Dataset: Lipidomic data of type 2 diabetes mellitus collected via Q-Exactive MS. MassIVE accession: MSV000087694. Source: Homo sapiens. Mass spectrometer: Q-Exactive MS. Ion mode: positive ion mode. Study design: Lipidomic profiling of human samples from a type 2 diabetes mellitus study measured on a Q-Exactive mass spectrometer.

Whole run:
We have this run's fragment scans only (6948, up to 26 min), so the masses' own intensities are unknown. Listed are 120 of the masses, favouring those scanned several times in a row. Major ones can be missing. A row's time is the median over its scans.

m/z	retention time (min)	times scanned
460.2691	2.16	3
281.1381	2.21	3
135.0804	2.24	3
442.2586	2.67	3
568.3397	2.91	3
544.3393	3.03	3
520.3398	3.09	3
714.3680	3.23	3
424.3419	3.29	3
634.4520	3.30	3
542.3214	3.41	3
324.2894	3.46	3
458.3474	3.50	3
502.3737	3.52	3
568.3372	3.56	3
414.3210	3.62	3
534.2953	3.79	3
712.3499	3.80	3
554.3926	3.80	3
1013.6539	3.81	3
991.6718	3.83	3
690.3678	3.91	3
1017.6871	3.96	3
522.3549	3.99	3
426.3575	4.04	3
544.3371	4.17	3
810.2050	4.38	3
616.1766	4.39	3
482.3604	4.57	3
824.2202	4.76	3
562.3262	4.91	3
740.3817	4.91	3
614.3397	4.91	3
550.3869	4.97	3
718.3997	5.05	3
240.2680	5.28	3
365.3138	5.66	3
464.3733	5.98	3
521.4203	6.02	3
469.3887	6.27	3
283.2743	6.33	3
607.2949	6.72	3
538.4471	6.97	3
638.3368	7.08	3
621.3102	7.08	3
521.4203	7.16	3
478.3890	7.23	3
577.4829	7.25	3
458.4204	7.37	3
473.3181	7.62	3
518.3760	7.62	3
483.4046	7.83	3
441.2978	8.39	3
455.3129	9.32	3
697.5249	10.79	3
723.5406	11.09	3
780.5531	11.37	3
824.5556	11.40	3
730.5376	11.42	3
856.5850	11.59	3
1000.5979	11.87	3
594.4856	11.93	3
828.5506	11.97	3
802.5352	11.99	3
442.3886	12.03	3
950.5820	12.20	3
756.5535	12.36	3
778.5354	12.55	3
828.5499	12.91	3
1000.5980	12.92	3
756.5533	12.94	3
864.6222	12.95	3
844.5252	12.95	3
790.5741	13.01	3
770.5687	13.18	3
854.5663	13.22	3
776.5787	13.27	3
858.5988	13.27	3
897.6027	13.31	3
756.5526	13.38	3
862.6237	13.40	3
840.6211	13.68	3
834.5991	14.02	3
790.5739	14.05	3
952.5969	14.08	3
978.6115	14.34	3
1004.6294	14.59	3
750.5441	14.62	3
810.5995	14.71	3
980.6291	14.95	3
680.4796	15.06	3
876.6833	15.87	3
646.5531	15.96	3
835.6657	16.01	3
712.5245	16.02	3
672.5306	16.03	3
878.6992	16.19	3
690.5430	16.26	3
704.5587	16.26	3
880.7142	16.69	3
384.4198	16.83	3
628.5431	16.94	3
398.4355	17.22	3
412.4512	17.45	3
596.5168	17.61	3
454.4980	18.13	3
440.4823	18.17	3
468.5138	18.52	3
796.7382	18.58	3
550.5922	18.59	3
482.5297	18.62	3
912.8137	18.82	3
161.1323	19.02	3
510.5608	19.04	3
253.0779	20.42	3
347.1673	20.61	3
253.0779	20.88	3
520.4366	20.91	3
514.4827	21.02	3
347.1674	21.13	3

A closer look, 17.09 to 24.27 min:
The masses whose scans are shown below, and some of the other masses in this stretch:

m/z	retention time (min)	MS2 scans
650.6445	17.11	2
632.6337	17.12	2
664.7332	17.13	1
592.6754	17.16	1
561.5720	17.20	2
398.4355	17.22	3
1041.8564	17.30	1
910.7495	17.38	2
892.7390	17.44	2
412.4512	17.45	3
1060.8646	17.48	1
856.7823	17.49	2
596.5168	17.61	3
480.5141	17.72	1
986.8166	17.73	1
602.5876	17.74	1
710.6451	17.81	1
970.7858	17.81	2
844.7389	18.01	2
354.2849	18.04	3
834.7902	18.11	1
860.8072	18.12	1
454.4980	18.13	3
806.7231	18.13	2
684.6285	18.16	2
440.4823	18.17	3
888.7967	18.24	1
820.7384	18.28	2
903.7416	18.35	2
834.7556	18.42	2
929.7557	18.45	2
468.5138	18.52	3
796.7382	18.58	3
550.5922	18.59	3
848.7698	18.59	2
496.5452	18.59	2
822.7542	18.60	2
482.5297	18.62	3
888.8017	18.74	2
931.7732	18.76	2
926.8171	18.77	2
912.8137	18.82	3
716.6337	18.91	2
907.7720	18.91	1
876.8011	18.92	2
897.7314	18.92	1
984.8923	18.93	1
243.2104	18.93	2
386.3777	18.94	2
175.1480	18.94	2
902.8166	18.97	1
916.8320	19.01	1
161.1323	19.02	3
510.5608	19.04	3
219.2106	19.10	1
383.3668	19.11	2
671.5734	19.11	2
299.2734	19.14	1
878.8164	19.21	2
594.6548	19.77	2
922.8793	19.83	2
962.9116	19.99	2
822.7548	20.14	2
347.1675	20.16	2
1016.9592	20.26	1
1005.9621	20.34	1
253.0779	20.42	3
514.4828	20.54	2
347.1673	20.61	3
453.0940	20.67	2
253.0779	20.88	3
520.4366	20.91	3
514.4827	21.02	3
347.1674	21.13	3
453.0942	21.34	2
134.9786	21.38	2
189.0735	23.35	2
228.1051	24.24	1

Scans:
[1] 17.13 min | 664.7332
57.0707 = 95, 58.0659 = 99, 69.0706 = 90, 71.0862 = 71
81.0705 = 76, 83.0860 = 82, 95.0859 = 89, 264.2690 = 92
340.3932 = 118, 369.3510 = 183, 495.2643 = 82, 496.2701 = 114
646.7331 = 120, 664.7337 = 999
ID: By mass alone: 95.0859 C7H11+, 83.0860 C6H11+, 81.0705 C6H9+, 71.0862 C5H11+, 69.0706 C5H9+.

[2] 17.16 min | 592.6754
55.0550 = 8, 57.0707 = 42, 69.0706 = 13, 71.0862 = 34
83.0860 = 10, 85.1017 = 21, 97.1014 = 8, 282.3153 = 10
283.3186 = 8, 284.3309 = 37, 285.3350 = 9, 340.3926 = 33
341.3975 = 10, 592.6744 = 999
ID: Likely formula C41H85N ([M+H]+, ion C41H86N+).
Peak formulas, by exact mass:
592.6744: C41H86N+ precursor
282.3153: C19H40N+
97.1014: C7H13+
85.1017: C6H13+
83.0860: C6H11+
71.0862: C5H11+
69.0706: C5H9+
57.0707: C4H9+
55.0550: C4H7+
Ranked candidates:
N-methyl-N-octadecyldocosan-1-amine, CCCCCCCCCCCCCCCCCCCCCCN(C)CCCCCCCCCCCCCCCCCC as [M+H]+ 0.25
docosyl-heptadecyl-dimethylazanium, CCCCCCCCCCCCCCCCCCCCCC[N+](C)(C)CCCCCCCCCCCCCCCCC as [M]+ 0.04
not listed 0.71

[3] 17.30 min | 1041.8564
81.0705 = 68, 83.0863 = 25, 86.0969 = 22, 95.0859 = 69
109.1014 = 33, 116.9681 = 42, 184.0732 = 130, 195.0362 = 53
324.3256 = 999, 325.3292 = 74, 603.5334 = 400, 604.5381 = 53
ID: By mass alone: 95.0859 C7H11+, 81.0705 C6H9+.

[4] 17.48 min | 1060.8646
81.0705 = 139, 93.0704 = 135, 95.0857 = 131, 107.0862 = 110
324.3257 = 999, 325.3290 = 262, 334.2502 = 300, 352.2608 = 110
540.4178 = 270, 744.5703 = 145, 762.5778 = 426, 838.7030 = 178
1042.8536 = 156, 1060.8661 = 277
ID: By mass alone: 107.0862 C8H11+, 95.0857 C7H11+, 93.0704 C7H9+, 81.0705 C6H9+.

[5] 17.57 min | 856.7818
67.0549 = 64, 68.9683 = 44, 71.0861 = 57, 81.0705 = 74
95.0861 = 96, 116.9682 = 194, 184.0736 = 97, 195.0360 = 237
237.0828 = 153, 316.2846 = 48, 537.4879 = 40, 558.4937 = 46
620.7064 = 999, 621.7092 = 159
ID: By mass alone: 95.0861 C7H11+, 81.0705 C6H9+, 71.0861 C5H11+, 67.0549 C5H7+.

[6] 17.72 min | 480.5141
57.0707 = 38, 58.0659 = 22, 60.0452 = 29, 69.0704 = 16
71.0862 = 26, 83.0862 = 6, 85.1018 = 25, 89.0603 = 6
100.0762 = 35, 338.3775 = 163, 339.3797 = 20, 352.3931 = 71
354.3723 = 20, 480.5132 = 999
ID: The ion is C32H66NO+.

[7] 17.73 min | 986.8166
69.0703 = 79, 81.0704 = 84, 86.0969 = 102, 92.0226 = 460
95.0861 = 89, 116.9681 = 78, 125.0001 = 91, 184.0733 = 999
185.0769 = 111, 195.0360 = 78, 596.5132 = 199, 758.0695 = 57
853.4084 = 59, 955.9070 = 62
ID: By mass alone: 95.0861 C7H11+, 86.0969 C5H12N+, 81.0704 C6H9+, 69.0703 C5H9+.

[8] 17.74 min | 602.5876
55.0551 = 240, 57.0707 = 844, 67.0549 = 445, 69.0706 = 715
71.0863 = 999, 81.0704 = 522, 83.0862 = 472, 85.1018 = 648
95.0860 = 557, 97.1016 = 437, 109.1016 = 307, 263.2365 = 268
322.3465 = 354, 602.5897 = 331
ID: By mass alone: 109.1016 C8H13+, 97.1016 C7H13+, 95.0860 C7H11+, 85.1018 C6H13+, 83.0862 C6H11+, 81.0704 C6H9+, 71.0863 C5H11+, 69.0706 C5H9+, 67.0549 C5H7+.

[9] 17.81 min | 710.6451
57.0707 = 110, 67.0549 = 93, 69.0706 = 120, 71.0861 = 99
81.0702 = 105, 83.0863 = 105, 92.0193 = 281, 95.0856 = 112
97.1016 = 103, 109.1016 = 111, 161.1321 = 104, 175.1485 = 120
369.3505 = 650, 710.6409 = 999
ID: By mass alone: 109.1016 C8H13+, 97.1016 C7H13+, 95.0856 C7H11+, 81.0702 C6H9+, 71.0861 C5H11+, 69.0706 C5H9+, 67.0549 C5H7+.

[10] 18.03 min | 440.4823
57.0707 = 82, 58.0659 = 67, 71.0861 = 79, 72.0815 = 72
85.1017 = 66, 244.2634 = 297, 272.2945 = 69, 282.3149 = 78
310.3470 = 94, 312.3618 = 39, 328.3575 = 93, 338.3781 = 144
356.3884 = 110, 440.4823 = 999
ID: The ion is C29H62NO+.
Peak formulas, by exact mass:
440.4823: C29H62NO+ precursor
338.3781: C23H48N+ loss of C6H14O
328.3575: C21H46NO+ loss of C8H16
310.3470: C21H44N+ loss of C8H18O
244.2634: C15H34NO+ loss of C14H28
85.1017: C6H13+
72.0815: C4H10N+
71.0861: C5H11+
58.0659: C3H8N+
57.0707: C4H9+

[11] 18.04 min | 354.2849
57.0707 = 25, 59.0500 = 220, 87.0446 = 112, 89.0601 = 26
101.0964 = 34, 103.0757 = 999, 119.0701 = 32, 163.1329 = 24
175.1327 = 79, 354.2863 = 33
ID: Likely formula C17H36O6 ([M+NH4]+, ion C17H40NO6+). Class: Organooxygen compounds.
Peak formulas, by exact mass:
354.2863: C17H40NO6+ precursor
175.1327: C9H19O3+
103.0757: C5H11O2+
87.0446: C4H7O2+
59.0500: C3H7O+
Ranked candidates for C17H36O6 [M+NH4]+:
CCCCOCCOCCOCOCCOCCOCCCC 0.42
not listed 0.58

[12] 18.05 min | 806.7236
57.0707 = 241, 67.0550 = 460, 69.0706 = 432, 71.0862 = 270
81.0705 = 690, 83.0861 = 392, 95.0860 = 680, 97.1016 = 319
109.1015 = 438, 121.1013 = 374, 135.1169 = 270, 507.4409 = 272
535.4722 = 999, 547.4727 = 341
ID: Level 3: TG 47:2 | C50H92O6 | [M+NH4]+. Only the total of carbons and double bonds is known.
Peak formulas, by exact mass:
547.4727: C35H63O4+
535.4722: C34H63O4+
507.4409: C32H59O4+
135.1169: C10H15+
121.1013: C9H13+
109.1015: C8H13+
97.1016: C7H13+
95.0860: C7H11+
83.0861: C6H11+
81.0705: C6H9+
71.0862: C5H11+
69.0706: C5H9+
67.0550: C5H7+
57.0707: C4H9+

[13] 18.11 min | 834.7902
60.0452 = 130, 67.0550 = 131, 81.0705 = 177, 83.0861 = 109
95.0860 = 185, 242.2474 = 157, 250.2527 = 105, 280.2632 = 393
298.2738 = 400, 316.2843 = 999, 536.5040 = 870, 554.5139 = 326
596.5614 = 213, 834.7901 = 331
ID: By mass alone: 95.0860 C7H11+, 83.0861 C6H11+, 81.0705 C6H9+, 67.0550 C5H7+.

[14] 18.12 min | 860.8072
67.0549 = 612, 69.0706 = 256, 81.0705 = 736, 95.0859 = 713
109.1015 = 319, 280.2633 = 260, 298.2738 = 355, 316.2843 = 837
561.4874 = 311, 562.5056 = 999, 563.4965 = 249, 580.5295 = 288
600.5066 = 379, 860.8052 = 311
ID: By mass alone: 109.1015 C8H13+, 95.0859 C7H11+, 81.0705 C6H9+, 69.0706 C5H9+, 67.0549 C5H7+.

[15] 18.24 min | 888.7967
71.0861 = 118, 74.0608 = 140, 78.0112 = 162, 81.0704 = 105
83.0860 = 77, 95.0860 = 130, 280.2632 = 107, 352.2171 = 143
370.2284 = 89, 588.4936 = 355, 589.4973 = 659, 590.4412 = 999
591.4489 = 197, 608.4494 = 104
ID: By mass alone: 95.0860 C7H11+, 83.0860 C6H11+, 81.0704 C6H9+, 74.0608 C3H8NO+, 71.0861 C5H11+.

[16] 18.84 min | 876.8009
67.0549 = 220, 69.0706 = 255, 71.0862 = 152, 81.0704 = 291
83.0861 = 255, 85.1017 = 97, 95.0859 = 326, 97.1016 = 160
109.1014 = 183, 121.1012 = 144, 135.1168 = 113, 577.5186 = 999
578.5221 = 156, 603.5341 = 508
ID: triacylglycerol; TG 52:2; C55H102O6; [M+NH4]+.
Peak formulas, by exact mass:
577.5186: C37H69O4+
135.1168: C10H15+
121.1012: C9H13+
109.1014: C8H13+
97.1016: C7H13+
95.0859: C7H11+
85.1017: C6H13+
83.0861: C6H11+
81.0704: C6H9+
71.0862: C5H11+
69.0706: C5H9+
67.0549: C5H7+

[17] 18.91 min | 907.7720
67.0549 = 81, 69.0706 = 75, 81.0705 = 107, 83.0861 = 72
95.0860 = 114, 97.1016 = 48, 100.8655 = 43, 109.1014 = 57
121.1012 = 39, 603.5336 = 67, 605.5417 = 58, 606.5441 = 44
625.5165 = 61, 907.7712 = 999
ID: Likely formula C57H104O6 ([M+Na]+, ion C57H104NaO6+). Class: Glycerolipids.
Peak formulas, by exact mass:
907.7712: C57H104NaO6+ precursor
625.5165: C39H70NaO4+
603.5336: C37H72NaO4+
121.1012: C9H13+
109.1014: C8H13+
97.1016: C7H13+
95.0860: C7H11+
83.0861: C6H11+
81.0705: C6H9+
69.0706: C5H9+
67.0549: C5H7+

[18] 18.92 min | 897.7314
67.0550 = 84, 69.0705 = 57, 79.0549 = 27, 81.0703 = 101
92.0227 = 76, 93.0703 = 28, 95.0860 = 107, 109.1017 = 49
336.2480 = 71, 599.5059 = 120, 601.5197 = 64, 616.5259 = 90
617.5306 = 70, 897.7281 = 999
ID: Elutes with scan 16, and together they fit one molecule, C55H102O6, as [M+NH4]+ there and [M+K]+ here. Without that clue: By mass alone: 109.1017 C8H13+, 95.0860 C7H11+, 93.0703 C7H9+, 81.0703 C6H9+, 79.0549 C6H7+, 69.0705 C5H9+.

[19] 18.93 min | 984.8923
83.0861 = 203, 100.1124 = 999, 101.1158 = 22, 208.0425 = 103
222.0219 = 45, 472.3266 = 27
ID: Ion formula probably C63H118NO6+.
Peak formulas, by exact mass:
83.0861: C6H11+

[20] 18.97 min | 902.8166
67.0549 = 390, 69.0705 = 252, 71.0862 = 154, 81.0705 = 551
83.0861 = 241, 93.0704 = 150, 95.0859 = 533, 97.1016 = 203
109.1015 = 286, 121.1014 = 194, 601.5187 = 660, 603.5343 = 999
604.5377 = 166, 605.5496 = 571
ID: Elutes with scan 17, and together they fit one molecule, C57H104O6, as [M+Na]+ there and [M+NH4]+ here. triacylglycerol; TG 54:3; C57H104O6; [M+NH4]+. Only the total of carbons and double bonds is known.
Peak formulas, by exact mass:
603.5343: C39H71O4+
601.5187: C39H69O4+
121.1014: C9H13+
109.1015: C8H13+
97.1016: C7H13+
95.0859: C7H11+
93.0704: C7H9+
83.0861: C6H11+
81.0705: C6H9+
71.0862: C5H11+
69.0705: C5H9+
67.0549: C5H7+

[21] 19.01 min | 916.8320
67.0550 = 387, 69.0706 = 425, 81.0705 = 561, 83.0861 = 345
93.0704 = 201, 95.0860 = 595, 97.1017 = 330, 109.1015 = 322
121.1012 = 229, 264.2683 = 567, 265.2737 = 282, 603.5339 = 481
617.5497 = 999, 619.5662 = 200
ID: triacylglycerol; TG 55:3; C58H106O6; [M+NH4]+. Sum composition; the individual chains are not resolved.
Peak formulas, by exact mass:
619.5662: C40H75O4+
264.2683: C18H34N+
121.1012: C9H13+
109.1015: C8H13+
97.1017: C7H13+
95.0860: C7H11+
93.0704: C7H9+
83.0861: C6H11+
81.0705: C6H9+
69.0706: C5H9+
67.0550: C5H7+

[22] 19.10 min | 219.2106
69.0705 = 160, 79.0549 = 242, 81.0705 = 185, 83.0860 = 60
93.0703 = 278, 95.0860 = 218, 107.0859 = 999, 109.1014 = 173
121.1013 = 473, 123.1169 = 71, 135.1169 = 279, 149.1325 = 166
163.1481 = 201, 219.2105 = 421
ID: The ion is C16H27+.
Peak formulas, by exact mass:
219.2105: C16H27+ precursor
163.1481: C12H19+ loss of C4H8
149.1325: C11H17+ loss of C5H10
135.1169: C10H15+ loss of C6H12
123.1169: C9H15+ loss of C7H12
121.1013: C9H13+ loss of C7H14
109.1014: C8H13+ loss of C8H14
107.0859: C8H11+ loss of C8H16
95.0860: C7H11+ loss of C9H16
93.0703: C7H9+ loss of C9H18
83.0860: C6H11+ loss of C10H16
81.0705: C6H9+ loss of C10H18
79.0549: C6H7+ loss of C10H20
69.0705: C5H9+ loss of C11H18

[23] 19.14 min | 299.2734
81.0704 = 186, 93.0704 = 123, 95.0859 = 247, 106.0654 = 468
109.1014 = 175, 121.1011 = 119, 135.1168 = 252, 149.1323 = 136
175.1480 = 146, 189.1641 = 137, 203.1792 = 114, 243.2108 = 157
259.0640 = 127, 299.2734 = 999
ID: The ion is C22H35+.
Peak formulas, by exact mass:
299.2734: C22H35+ precursor
243.2108: C18H27+ loss of C4H8
203.1792: C15H23+ loss of C7H12
189.1641: C14H21+ loss of C8H14
175.1480: C13H19+ loss of C9H16
149.1323: C11H17+ loss of C11H18
135.1168: C10H15+ loss of C12H20
121.1011: C9H13+ loss of C13H22
109.1014: C8H13+ loss of C14H22
95.0859: C7H11+
93.0704: C7H9+
81.0704: C6H9+

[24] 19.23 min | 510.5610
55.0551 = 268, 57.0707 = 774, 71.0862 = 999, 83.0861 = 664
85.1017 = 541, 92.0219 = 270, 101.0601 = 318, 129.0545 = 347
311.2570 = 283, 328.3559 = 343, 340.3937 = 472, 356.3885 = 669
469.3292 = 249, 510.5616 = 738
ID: The ion is C34H72NO+.
Peak formulas, by exact mass:
510.5616: C34H72NO+ precursor
356.3885: C23H50NO+ loss of C11H22
340.3937: C23H50N+ loss of C11H22O
85.1017: C6H13+
83.0861: C6H11+
71.0862: C5H11+
57.0707: C4H9+
55.0551: C4H7+

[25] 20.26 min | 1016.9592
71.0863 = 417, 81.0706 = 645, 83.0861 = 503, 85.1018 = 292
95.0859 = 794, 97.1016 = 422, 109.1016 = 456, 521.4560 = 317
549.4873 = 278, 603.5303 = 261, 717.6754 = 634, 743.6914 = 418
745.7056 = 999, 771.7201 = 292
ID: The ion is C65H126NO6+. Class: Glycerolipids.
Peak formulas, by exact mass:
743.6914: C49H91O4+
717.6754: C47H89O4+
109.1016: C8H13+
97.1016: C7H13+
95.0859: C7H11+
85.1018: C6H13+
83.0861: C6H11+
81.0706: C6H9+
71.0863: C5H11+

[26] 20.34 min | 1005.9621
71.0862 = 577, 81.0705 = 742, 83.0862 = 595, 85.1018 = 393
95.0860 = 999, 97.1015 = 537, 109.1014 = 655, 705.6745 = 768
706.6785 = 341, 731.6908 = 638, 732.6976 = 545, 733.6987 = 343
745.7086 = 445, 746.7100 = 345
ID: Ion formula probably C64H126NO6+. The selected precursor is its M+1 isotope peak.

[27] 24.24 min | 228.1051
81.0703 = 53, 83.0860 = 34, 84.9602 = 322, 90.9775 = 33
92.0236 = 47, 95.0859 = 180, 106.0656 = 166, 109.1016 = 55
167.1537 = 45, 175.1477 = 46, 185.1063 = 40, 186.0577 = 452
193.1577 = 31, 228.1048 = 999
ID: Mass differences fit C3H6 to 186.0577. By mass alone: 109.1016 C8H13+, 106.0656 C7H8N+, 95.0859 C7H11+, 83.0860 C6H11+, 81.0703 C6H9+.

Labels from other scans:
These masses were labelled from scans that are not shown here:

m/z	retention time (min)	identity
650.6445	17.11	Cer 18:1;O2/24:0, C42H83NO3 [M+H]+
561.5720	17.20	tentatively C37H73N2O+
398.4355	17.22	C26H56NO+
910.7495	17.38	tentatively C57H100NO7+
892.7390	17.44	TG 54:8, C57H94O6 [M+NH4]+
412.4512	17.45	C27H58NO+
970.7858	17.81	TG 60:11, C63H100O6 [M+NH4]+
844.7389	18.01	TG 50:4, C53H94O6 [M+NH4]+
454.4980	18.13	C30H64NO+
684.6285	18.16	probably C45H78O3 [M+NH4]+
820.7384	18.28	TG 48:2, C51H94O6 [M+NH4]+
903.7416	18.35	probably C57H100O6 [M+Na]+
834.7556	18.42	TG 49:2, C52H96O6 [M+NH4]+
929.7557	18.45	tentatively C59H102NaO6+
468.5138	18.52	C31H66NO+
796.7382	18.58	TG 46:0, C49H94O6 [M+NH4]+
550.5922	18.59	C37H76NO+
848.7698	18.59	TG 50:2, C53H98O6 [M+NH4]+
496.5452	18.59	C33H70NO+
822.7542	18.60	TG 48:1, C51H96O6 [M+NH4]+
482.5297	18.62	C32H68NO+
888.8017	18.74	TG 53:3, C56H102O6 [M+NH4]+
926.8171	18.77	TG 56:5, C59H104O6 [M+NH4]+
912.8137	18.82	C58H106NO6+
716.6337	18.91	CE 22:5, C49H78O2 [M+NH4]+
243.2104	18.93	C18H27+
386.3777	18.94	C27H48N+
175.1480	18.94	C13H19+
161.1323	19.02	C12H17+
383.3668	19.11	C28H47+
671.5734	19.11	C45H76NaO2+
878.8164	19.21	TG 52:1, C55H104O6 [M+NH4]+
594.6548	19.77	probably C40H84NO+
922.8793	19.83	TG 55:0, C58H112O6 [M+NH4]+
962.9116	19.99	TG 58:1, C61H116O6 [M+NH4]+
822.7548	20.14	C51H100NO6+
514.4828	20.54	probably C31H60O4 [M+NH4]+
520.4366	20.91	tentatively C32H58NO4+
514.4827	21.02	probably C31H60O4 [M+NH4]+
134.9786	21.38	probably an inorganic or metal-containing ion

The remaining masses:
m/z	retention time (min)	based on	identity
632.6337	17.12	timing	probably [M+H-H2O]+ of the molecule that gives 650.6445 (Cer 18:1;O2/24:0)
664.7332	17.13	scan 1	unknown
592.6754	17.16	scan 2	probably C41H85N [M+H]+
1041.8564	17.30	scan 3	unknown
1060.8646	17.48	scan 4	unknown
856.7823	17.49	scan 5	unknown
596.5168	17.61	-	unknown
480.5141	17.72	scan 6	probably C32H66NO+
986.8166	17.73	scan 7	unknown
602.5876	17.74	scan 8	unknown
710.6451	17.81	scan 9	unknown
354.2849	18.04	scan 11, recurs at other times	probably C17H36O6 [M+NH4]+ (perhaps background, or a peak's tail)
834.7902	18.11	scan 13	unknown
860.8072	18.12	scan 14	unknown
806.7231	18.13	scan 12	TG 47:2, C50H92O6 [M+NH4]+
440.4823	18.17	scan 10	C29H62NO+
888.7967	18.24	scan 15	unknown
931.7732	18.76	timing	probably [M+Na]+ of the molecule that gives 926.8171 (TG 56:5)
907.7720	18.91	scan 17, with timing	probably [M+Na]+ of the molecule that gives 902.8166 (TG 54:3)
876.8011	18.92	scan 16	TG 52:2, C55H102O6 [M+NH4]+
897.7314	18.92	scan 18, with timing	probably [M+K]+ of the molecule that gives 876.8011 (TG 52:2)
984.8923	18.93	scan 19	tentatively C63H118NO6+
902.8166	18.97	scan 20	TG 54:3, C57H104O6 [M+NH4]+
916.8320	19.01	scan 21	TG 55:3, C58H106O6 [M+NH4]+
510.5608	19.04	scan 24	C34H72NO+
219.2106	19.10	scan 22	C16H27+
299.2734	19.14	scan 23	C22H35+
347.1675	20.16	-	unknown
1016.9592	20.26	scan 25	C65H126NO6+
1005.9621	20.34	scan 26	perhaps an isotope peak of C64H126NO6+
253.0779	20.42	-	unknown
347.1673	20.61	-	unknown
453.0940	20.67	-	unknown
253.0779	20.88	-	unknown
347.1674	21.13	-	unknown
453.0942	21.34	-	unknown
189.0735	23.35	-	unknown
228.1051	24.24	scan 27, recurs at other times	unknown (perhaps background, or a peak's tail)

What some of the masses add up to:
- At 17.11 min, 2 masses probably come from one molecule, Cer 18:1;O2/24:0 (C42H83NO3): 650.6445 [M+H]+ and 632.6337 [M+H-H2O]+.
- At 18.77 min, 2 masses probably come from one molecule, TG 56:5 (C59H104O6): 926.8171 [M+NH4]+ and 931.7732 [M+Na]+.
- At 18.92 min, 2 masses probably come from one molecule, TG 52:2 (C55H102O6): 876.8011 [M+NH4]+ and 897.7314 [M+K]+.
- At 18.97 min, 2 masses probably come from one molecule, TG 54:3 (C57H104O6): 902.8166 [M+NH4]+ and 907.7720 [M+Na]+.